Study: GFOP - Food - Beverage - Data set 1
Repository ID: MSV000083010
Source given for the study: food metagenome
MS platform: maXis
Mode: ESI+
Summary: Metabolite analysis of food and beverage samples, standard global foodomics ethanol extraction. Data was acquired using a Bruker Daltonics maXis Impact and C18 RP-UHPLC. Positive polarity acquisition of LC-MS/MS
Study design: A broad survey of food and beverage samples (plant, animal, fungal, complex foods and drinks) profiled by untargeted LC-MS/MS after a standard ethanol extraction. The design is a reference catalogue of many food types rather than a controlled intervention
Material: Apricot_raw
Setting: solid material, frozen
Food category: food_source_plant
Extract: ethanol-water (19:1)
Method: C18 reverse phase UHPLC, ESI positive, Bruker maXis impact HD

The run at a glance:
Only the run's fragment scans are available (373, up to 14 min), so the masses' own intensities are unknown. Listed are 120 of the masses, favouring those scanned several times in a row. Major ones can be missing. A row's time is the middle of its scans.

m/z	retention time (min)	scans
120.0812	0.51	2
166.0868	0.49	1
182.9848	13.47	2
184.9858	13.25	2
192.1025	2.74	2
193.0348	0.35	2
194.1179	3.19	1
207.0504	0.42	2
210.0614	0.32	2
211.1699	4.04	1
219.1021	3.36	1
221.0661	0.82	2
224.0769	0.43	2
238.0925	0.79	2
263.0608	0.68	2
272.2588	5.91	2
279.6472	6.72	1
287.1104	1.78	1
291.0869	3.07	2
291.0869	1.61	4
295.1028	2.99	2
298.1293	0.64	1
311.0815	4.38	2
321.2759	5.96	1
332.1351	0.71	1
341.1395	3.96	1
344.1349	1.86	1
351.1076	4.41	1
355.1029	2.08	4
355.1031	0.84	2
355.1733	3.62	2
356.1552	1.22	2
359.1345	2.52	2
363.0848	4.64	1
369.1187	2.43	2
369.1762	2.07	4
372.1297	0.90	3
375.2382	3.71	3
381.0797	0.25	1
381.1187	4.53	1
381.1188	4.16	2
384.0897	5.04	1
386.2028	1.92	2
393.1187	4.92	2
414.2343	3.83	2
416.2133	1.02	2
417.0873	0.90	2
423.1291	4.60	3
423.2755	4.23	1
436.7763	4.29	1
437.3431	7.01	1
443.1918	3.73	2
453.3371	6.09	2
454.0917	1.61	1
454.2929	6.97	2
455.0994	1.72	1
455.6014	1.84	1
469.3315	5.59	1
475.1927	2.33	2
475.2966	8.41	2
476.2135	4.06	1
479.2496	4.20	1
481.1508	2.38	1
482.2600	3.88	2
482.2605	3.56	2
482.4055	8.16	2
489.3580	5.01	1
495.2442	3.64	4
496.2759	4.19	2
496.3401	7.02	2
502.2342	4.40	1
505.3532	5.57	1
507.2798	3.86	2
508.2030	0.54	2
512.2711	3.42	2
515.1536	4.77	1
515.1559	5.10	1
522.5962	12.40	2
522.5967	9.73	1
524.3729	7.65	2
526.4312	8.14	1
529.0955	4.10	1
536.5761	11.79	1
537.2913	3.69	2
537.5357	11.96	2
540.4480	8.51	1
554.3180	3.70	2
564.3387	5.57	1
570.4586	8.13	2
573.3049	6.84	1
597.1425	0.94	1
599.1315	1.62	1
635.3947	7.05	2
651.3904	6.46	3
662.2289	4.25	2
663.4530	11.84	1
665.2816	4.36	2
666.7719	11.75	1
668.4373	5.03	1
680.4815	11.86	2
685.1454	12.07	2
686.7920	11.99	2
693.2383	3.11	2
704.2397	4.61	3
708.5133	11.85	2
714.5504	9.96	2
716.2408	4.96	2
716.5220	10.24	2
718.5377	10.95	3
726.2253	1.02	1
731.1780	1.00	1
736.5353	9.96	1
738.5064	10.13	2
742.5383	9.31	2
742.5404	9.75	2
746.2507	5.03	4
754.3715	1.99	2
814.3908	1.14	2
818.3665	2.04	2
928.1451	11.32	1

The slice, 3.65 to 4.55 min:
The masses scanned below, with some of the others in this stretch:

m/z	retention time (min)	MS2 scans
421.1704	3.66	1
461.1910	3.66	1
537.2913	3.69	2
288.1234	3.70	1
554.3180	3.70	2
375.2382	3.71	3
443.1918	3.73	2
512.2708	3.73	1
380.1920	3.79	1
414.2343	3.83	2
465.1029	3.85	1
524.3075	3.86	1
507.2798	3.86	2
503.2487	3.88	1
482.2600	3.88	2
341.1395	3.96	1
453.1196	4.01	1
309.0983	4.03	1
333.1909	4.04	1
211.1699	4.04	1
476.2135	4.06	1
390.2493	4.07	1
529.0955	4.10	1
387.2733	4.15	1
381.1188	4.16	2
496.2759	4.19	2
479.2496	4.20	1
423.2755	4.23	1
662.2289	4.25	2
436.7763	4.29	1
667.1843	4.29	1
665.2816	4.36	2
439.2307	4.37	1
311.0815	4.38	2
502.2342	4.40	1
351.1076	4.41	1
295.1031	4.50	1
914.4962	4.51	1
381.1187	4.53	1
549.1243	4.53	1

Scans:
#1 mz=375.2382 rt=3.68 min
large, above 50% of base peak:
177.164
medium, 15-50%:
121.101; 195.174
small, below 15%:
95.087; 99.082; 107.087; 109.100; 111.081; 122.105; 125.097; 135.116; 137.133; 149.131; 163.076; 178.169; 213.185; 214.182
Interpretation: [M+H]+ of C19H34O7; a weak lead is Tsangane L 3-glucoside, CC1=C(CCC(C)O)C(C)(C)CC(OC2OC(CO)C(O)C(O)C2O)C1 or something close to it. Class: Prenol lipids.
Annotated peaks: 95.087 C7H11+; 99.082 C6H11O+; 121.101 C9H13+; 125.097 C8H13O+; 137.133 C10H17+; 177.164 C13H21+; 195.174 C13H23O+; 213.185 C13H25O2+
Chance of each structure for C19H34O7 [M+H]+: Tsangane L 3-glucoside, CC1=C(CCC(C)O)C(C)(C)CC(OC2OC(CO)C(O)C(O)C2O)C1 (34%); CC1=C(CCC(C)OC2OC(CO)C(O)C(O)C2O)C(C)(C)CC(O)C1 (12%); not listed (54%)

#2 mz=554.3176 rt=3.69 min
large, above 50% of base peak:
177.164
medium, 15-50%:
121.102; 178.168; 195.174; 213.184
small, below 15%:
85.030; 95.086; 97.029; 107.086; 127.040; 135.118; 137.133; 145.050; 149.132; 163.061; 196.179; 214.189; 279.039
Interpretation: Ion C25H48NO12+, likely [M+NH4]+ of C25H44O12; structure open.
Annotated peaks: 95.086 C7H11+; 121.102 C9H13+; 127.040 C6H7O3+; 135.118 C10H15+; 137.133 C10H17+; 145.050 C6H9O4+; 163.061 C6H11O5+; 177.164 C13H21+; 195.174 C13H23O+; 213.184 C13H25O2+

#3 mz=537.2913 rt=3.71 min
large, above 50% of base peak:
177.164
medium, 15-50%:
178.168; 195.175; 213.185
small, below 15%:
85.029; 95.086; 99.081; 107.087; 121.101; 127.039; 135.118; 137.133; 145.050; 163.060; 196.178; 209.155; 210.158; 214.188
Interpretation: Appears at about the same time as scan 2, and the two masses fit one molecule, C25H44O12, as [M+NH4]+ there and [M+H]+ here. So this ion is probably C25H45O12+.
Annotated peaks: 85.029 C4H5O2+; 95.086 C7H11+; 107.087 C8H11+; 121.101 C9H13+; 127.039 C6H7O3+; 135.118 C10H15+; 137.133 C10H17+; 145.050 C6H9O4+; 163.060 C6H11O5+; 177.164 C13H21+; 195.175 C13H23O+; 213.185 C13H25O2+

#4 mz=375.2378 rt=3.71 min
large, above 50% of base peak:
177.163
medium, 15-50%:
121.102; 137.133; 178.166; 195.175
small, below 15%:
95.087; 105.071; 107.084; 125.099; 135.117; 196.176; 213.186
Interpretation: [M+H]+ of C19H34O7; a weak lead is Tsangane L 3-glucoside, CC1=C(CCC(C)O)C(C)(C)CC(OC2OC(CO)C(O)C(O)C2O)C1 or something close to it. Class: Prenol lipids.
Annotated peaks: 95.087 C7H11+; 105.071 C8H9+; 121.102 C9H13+; 135.117 C10H15+; 137.133 C10H17+; 177.163 C13H21+; 195.175 C13H23O+; 213.186 C13H25O2+
Chance of each structure for C19H34O7 [M+H]+: Tsangane L 3-glucoside, CC1=C(CCC(C)O)C(C)(C)CC(OC2OC(CO)C(O)C(O)C2O)C1 (34%); CC1=C(CCC(C)OC2OC(CO)C(O)C(O)C2O)C(C)(C)CC(O)C1 (12%); not listed (54%)

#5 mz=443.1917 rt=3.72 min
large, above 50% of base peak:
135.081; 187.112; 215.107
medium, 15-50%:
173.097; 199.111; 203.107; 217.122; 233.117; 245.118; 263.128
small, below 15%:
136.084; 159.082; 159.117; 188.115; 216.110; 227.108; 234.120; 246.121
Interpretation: Ion C21H31O10+, likely [M+H]+ of C21H30O10; structure open. Class: Prenol lipids.
Annotated peaks: 135.081 C9H11O+; 159.082 C11H11O+; 159.117 C12H15+; 173.097 C12H13O+; 187.112 C13H15O+; 199.111 C14H15O+; 203.107 C13H15O2+; 215.107 C14H15O2+; 227.108 C15H15O2+; 233.117 C14H17O3+; 245.118 C15H17O3+; 263.128 C15H19O4+
Chance of each structure for C21H30O10 [M+H]+: CC(C=CC1(O)C(C)=CC(=O)CC1(C)COC1OC(CO)C(O)C(O)C1O)=CC(=O)O (8%); CC(C=CC1(O)C(COC2OC(CO)C(O)C(O)C2O)=CC(=O)CC1(C)C)=CC(=O)O (5%); not listed (87%)

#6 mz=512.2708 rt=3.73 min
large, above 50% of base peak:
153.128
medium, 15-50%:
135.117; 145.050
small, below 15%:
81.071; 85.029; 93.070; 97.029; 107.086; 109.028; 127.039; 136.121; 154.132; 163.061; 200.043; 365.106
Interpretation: Ion C22H42NO12+, likely [M+NH4]+ of C22H38O12; structure open.
Annotated peaks: 85.029 C4H5O2+; 97.029 C5H5O2+; 127.039 C6H7O3+; 135.117 C10H15+; 145.050 C6H9O4+; 153.128 C10H17O+; 163.061 C6H11O5+

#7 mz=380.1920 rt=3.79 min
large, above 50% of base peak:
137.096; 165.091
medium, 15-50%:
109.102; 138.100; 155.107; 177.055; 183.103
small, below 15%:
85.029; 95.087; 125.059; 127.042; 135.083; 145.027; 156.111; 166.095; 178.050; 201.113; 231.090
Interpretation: Ion C16H30NO9+, likely [M+NH4]+ of C16H26O9; structure open.
Annotated peaks: 85.029 C4H5O2+; 95.087 C7H11+; 109.102 C8H13+; 137.096 C9H13O+; 155.107 C9H15O2+; 165.091 C10H13O2+; 177.055 C10H9O3+; 178.050 C9H8NO3+; 201.113 C10H17O4+
Chance of each structure for C16H26O9 [M+NH4]+: CC1=C(COC2OC(CO)C(O)C(O)C2O)C(C(CO)C(=O)O)CC1 (15%); not listed (85%)

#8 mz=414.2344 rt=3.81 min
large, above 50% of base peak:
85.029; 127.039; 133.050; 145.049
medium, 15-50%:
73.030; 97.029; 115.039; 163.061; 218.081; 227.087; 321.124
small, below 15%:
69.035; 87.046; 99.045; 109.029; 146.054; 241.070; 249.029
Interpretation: The ion is C17H36NO10+. Class: Fatty Acyls.
Annotated peaks: 85.029 C4H5O2+; 97.029 C5H5O2+; 99.045 C5H7O2+; 109.029 C6H5O2+; 115.039 C5H7O3+; 127.039 C6H7O3+; 133.050 C5H9O4+; 145.049 C6H9O4+; 163.061 C6H11O5+; 218.081 C12H12NO3+

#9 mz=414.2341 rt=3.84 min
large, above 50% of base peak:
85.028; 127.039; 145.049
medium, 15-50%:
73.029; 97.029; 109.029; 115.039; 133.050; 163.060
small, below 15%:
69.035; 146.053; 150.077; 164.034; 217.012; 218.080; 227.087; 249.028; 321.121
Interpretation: [M+NH4]+ of C17H32O10; a weak lead is hexyl 6-O-pentopyranosylhexopyranoside, CCCCCCOC1OC(COC2OCC(O)C(O)C2O)C(O)C(O)C1O or something close to it. Class: Fatty Acyls.
Annotated peaks: 73.029 C3H5O2+; 85.028 C4H5O2+; 97.029 C5H5O2+; 109.029 C6H5O2+; 115.039 C5H7O3+; 127.039 C6H7O3+; 133.050 C5H9O4+; 145.049 C6H9O4+; 150.077 C5H12NO4+; 163.060 C6H11O5+; 164.034 C8H6NO3+
Chance of each structure for C17H32O10 [M+NH4]+: hexyl 6-O-pentopyranosylhexopyranoside, CCCCCCOC1OC(COC2OCC(O)C(O)C2O)C(O)C(O)C1O (42%); 1-Hexanol arabinosylglucoside, CCCCCCOC1OC(COC2OC(CO)C(O)C2O)C(O)C(O)C1O (9%); not listed (49%)

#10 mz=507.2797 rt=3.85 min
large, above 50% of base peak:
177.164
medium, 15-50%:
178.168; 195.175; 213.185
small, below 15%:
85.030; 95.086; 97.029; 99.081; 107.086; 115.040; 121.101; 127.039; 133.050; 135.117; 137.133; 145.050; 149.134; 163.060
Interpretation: The ion is C24H43O11+. Class: Prenol lipids.
Annotated peaks: 97.029 C5H5O2+; 107.086 C8H11+; 121.101 C9H13+; 127.039 C6H7O3+; 133.050 C5H9O4+; 135.117 C10H15+; 137.133 C10H17+; 145.050 C6H9O4+; 177.164 C13H21+; 195.175 C13H23O+; 213.185 C13H25O2+

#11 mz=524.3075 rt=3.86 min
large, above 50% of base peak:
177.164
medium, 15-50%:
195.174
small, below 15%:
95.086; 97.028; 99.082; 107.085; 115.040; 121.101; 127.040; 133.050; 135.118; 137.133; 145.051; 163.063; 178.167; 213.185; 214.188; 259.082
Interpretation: Ion C24H46NO11+, likely [M+NH4]+ of C24H42O11; structure open. Class: Prenol lipids.
Annotated peaks: 121.101 C9H13+; 127.040 C6H7O3+; 133.050 C5H9O4+; 135.118 C10H15+; 137.133 C10H17+; 177.164 C13H21+; 213.185 C13H25O2+

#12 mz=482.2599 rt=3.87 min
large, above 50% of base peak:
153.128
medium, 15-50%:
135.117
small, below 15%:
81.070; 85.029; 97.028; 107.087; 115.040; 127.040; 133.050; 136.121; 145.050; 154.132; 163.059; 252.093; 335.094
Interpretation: Ion C21H40NO11+, likely [M+NH4]+ of C21H36O11; structure open.
Annotated peaks: 127.040 C6H7O3+; 133.050 C5H9O4+; 135.117 C10H15+; 145.050 C6H9O4+; 153.128 C10H17O+
Chance of each structure for C21H36O11 [M+NH4]+: C=CC1(C)CCC(C(C)(C)OC2OC(COC3OCC(O)(CO)C3O)C(O)C(O)C2O)O1 (13%); CC1(C)C2CCC(O)(COC3OC(COC4OCC(O)(CO)C4O)C(O)C(O)C3O)C1C2 (4%); CC1(C)OC2(C)CCC1CC2OC1OC(COC2OCC(O)(CO)C2O)C(O)C(O)C1O (4%); Linalool oxide D 3-[apiosyl-(1->6)-glucoside], C=CC1(C)CCC(OC2OC(COC3OCC(O)(CO)C3O)C(O)C(O)C2O)C(C)(C)O1 (4%); not listed (75%)

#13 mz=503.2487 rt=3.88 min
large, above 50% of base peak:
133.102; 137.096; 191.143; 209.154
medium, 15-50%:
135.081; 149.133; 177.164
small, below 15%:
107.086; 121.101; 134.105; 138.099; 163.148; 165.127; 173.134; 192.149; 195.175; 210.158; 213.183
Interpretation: The ion is C24H39O11+. Class: Fatty Acyls.
Annotated peaks: 107.086 C8H11+; 121.101 C9H13+; 133.102 C10H13+; 135.081 C9H11O+; 137.096 C9H13O+; 149.133 C11H17+; 163.148 C12H19+; 173.134 C13H17+; 177.164 C13H21+; 191.143 C13H19O+; 195.175 C13H23O+; 209.154 C13H21O2+

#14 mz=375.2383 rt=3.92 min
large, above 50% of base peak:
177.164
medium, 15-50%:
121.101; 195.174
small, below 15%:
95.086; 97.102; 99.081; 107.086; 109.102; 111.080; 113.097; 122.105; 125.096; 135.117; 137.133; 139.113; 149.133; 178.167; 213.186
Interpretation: [M+H]+ of C19H34O7; a weak lead is Tsangane L 3-glucoside, CC1=C(CCC(C)O)C(C)(C)CC(OC2OC(CO)C(O)C(O)C2O)C1 or something close to it. Class: Prenol lipids.
Annotated peaks: 95.086 C7H11+; 99.081 C6H11O+; 107.086 C8H11+; 109.102 C8H13+; 111.080 C7H11O+; 121.101 C9H13+; 125.096 C8H13O+; 135.117 C10H15+; 137.133 C10H17+; 149.133 C11H17+; 177.164 C13H21+; 195.174 C13H23O+; 213.186 C13H25O2+
Chance of each structure for C19H34O7 [M+H]+: Tsangane L 3-glucoside, CC1=C(CCC(C)O)C(C)(C)CC(OC2OC(CO)C(O)C(O)C2O)C1 (34%); CC1=C(CCC(C)OC2OC(CO)C(O)C(O)C2O)C(C)(C)CC(O)C1 (12%); not listed (54%)

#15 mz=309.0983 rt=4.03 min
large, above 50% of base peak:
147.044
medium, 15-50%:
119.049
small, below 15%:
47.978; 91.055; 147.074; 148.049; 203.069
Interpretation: [M+H-H2O]+ of C15H18O8; a weak lead is O=C(C=Cc1ccc(O)cc1)OC1C(O)OC(CO)C(O)C1O or something close to it. Class: Cinnamic acids and derivatives.
Annotated peaks: 119.049 C8H7O+; 147.044 C9H7O2+

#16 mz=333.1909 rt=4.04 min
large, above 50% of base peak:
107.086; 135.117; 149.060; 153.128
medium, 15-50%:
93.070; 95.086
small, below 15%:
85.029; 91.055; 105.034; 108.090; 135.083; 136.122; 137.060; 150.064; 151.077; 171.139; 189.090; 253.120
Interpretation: Ion C16H29O7+, likely [M+H]+ of C16H28O7; structure open.
Annotated peaks: 85.029 C4H5O2+; 91.055 C7H7+; 93.070 C7H9+; 95.086 C7H11+; 105.034 C7H5O+; 107.086 C8H11+; 135.117 C10H15+; 137.060 C8H9O2+; 149.060 C9H9O2+; 153.128 C10H17O+; 171.139 C10H19O2+

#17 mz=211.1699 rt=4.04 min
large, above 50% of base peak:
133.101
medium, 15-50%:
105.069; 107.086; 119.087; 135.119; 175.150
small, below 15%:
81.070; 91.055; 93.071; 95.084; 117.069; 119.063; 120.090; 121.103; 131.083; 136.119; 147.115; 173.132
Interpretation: The ion is C13H23O2+. This scan alone may not settle the call.
Annotated peaks: 81.070 C6H9+; 91.055 C7H7+; 93.071 C7H9+; 107.086 C8H11+; 133.101 C10H13+

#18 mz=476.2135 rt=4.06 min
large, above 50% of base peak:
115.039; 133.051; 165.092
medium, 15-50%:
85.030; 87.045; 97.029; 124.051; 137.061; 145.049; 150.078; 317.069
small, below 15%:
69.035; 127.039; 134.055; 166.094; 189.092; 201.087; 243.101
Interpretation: Low-mass fragments fit 115.039 C5H7O3+, 97.029 C5H5O2+, 87.045 C4H7O2+.

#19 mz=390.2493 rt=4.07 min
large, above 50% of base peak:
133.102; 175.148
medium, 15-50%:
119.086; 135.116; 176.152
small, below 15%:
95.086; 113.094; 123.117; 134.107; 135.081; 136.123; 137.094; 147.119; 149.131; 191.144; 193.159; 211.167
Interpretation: Ion C19H36NO7+, likely [M+NH4]+ of C19H32O7; structure open. Class: Prenol lipids.
Annotated peaks: 95.086 C7H11+; 119.086 C9H11+; 123.117 C9H15+; 133.102 C10H13+; 135.081 C9H11O+; 135.116 C10H15+; 175.148 C13H19+; 191.144 C13H19O+; 193.159 C13H21O+

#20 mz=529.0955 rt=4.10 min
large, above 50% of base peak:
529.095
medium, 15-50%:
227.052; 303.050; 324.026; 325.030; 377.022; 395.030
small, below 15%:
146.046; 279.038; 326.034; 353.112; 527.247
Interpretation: The ion is C23H22NaO13+. This scan alone may not settle the call.

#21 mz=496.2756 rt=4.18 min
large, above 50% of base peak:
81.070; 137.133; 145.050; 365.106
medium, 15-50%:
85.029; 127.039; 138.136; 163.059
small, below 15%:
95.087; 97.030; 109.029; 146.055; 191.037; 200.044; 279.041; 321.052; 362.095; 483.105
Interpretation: Ion C22H42NO11+, likely [M+NH4]+ of C22H38O11; structure open.
Annotated peaks: 81.070 C6H9+; 85.029 C4H5O2+; 109.029 C6H5O2+; 127.039 C6H7O3+; 137.133 C10H17+; 145.050 C6H9O4+
Chance of each structure for C22H38O11 [M+NH4]+: Jasminoside N, CC(C)=CCCC(C)=CCOC1OC(COC2OC(CO)C(O)C(O)C2O)C(O)C(O)C1O (12%); C=CC(C)(CCC=C(C)C)OC1OC(CO)C(OC2OC(CO)C(O)C(O)C2O)C(O)C1O (9%); CC(C)=CCCC(C)=CCOC1OC(CO)C(OC2OC(CO)C(O)C(O)C2O)C(O)C1O (6%); C=CC(C)(CCC=C(C)C)OC1OC(COC2OC(CO)C(O)C(O)C2O)C(O)C(O)C1O (in silico) (3%); not listed (70%)

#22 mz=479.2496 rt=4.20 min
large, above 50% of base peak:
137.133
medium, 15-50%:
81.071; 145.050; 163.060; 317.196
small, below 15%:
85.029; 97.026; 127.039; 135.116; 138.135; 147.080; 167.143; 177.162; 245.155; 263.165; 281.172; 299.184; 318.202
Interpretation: Comes out with scan 21, and together they fit one molecule, C22H38O11, as [M+NH4]+ there and [M+H]+ here. So this ion is probably C22H39O11+.
Annotated peaks: 81.071 C6H9+; 85.029 C4H5O2+; 127.039 C6H7O3+; 137.133 C10H17+; 145.050 C6H9O4+; 147.080 C10H11O+; 163.060 C6H11O5+; 167.143 C11H19O+; 245.155 C16H21O2+; 263.165 C16H23O3+; 317.196 C16H29O6+

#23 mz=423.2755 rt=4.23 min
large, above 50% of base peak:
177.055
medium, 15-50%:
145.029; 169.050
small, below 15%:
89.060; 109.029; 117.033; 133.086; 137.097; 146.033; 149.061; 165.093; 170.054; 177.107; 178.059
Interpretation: Ion formula probably C24H39O6+.
Annotated peaks: 137.097 C9H13O+; 145.029 C9H5O2+; 149.061 C9H9O2+; 169.050 C8H9O4+; 177.055 C10H9O3+

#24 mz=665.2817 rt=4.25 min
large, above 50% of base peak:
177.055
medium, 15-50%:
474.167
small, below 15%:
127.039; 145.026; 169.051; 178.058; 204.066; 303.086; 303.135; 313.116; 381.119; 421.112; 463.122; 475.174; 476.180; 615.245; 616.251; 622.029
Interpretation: Ion C34H41N4O10+, likely [M+H]+ of C34H40N4O10; structure open. This scan alone may not settle the call.
Annotated peaks: 127.039 C6H7O3+; 169.051 C9H5N4+; 177.055 C10H9O3+; 204.066 C11H10NO3+; 303.086 C16H15O6+; 303.135 C16H19N2O4+; 313.116 C12H17N4O6+; 474.167 C26H24N3O6+; 615.245 C33H35N4O8+

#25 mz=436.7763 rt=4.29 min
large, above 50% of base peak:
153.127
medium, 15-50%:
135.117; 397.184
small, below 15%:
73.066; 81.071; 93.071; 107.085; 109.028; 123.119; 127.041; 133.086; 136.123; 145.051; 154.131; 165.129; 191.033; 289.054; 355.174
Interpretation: Low-mass fragments fit 135.117 C10H15+, 107.085 C8H11+.

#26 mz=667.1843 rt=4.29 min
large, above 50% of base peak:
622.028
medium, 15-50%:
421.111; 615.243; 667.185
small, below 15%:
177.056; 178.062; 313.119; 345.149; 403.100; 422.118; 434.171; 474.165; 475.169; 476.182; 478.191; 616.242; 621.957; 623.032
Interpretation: The ion is C28H36NaO17+. Some main peaks are unassigned, so the spectrum may be mixed.

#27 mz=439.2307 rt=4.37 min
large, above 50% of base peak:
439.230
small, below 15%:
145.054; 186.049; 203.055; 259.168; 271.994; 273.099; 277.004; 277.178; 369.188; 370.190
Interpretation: Ion C21H36NaO8+, likely [M+Na]+ of C21H36O8; structure open. Class: Prenol lipids.
Annotated peaks: 203.055 C8H11O6+; 259.168 C15H24NaO2+; 277.178 C15H26NaO3+; 369.188 C17H30NaO7+ (loss of C4H6O); 439.230 C21H36NaO8+ (precursor)

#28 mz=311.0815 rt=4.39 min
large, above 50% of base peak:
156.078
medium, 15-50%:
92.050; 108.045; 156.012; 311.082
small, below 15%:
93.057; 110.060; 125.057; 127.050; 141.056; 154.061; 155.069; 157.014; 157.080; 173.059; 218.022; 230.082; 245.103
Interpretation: Likely Sulfadimethoxine, COc1cc(NS(=O)(=O)c2ccc(N)cc2)nc(OC)n1 (C12H14N4O4S, [M+H]+). Class: Benzene and substituted derivatives.
Annotated peaks: 92.050 C6H6N+; 108.045 C6H6NO+; 141.056 C7H9O3+; 154.061 C6H8N3O2+; 156.012 C6H6NO2S+; 156.078 C6H10N3O2+; 245.103 C12H13N4O2+ (loss of H2O2S); 311.082 C12H15N4O4S+ (precursor)
Chance of each structure for C12H14N4O4S [M+H]+: Sulfadimethoxine, COc1cc(NS(=O)(=O)c2ccc(N)cc2)nc(OC)n1 (79%); sulphamoprine, COc1cc(OC)nc(NS(=O)(=O)c2ccc(N)cc2)n1 (9%); Sulfadoxine, COc1ncnc(NS(=O)(=O)c2ccc(N)cc2)c1OC (5%); not listed (7%)

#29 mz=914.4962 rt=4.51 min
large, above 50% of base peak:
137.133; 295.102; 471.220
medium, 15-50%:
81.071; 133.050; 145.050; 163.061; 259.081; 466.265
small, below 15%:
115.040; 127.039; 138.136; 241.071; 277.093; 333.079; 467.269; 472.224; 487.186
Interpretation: Ion formula probably C42H76NO20+.
Annotated peaks: 81.071 C6H9+; 115.040 C5H7O3+; 127.039 C6H7O3+; 133.050 C5H9O4+; 137.133 C10H17+; 145.050 C6H9O4+; 163.061 C6H11O5+; 241.071 C11H13O6+; 259.081 C11H15O7+; 277.093 C11H17O8+; 295.102 C11H19O9+; 466.265 C21H40NO10+

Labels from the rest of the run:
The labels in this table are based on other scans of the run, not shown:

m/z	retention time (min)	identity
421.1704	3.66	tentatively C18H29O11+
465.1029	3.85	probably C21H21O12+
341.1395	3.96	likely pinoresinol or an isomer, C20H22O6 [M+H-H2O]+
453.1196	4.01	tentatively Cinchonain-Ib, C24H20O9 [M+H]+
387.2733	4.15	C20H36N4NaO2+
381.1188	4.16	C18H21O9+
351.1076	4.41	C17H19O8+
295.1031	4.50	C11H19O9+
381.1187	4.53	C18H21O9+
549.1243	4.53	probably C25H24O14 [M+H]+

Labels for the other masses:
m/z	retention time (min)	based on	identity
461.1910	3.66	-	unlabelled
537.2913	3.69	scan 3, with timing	probably [M+H]+ of the molecule that gives 554.3180 (C25H44O12)
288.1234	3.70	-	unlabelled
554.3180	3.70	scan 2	probably C25H44O12 [M+NH4]+
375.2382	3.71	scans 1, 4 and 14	tentatively Tsangane L 3-glucoside or an isomer, C19H34O7 [M+H]+
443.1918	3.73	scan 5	probably C21H30O10 [M+H]+
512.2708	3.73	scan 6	probably C22H38O12 [M+NH4]+
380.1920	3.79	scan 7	probably C16H26O9 [M+NH4]+
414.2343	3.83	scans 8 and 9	tentatively hexyl 6-O-pentopyranosylhexopyranoside or an isomer, C17H32O10 [M+NH4]+
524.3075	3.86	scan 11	probably C24H42O11 [M+NH4]+
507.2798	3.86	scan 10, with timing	probably [M+H]+ of the molecule that gives 524.3075 (C24H42O11)
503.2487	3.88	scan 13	C24H39O11+
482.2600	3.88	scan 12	probably C21H36O11 [M+NH4]+
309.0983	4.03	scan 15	tentatively O=C(C=Cc1ccc(O)cc1)OC1C(O)OC(CO)C(O)C1O or an isomer, C15H18O8 [M+H-H2O]+
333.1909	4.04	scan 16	probably C16H28O7 [M+H]+
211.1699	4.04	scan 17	probably C13H23O2+
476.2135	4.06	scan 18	unlabelled
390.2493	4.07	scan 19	probably C19H32O7 [M+NH4]+
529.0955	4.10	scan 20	probably C23H22NaO13+
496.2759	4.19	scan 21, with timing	probably [M+NH4]+ of the molecule that gives 479.2496 (C22H38O11)
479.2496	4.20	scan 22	probably C22H38O11 [M+H]+
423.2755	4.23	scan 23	tentatively C24H39O6+
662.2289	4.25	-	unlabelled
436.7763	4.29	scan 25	unlabelled
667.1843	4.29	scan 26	probably C28H36NaO17+ (the spectrum may be mixed)
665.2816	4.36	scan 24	probably C34H40N4O10 [M+H]+
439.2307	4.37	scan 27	probably C21H36O8 [M+Na]+
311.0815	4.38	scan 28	likely Sulfadimethoxine, C12H14N4O4S [M+H]+, often an added standard
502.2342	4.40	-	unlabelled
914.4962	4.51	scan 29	tentatively C42H76NO20+

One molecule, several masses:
- At 3.70 min, 2 masses probably come from one molecule, C25H44O12: 554.3180 [M+NH4]+ and 537.2913 [M+H]+.
- At 3.86 min, 2 masses probably come from one molecule, C24H42O11: 524.3075 [M+NH4]+ and 507.2798 [M+H]+.
- At 4.20 min, 2 masses probably come from one molecule, C22H38O11: 479.2496 [M+H]+ and 496.2759 [M+NH4]+.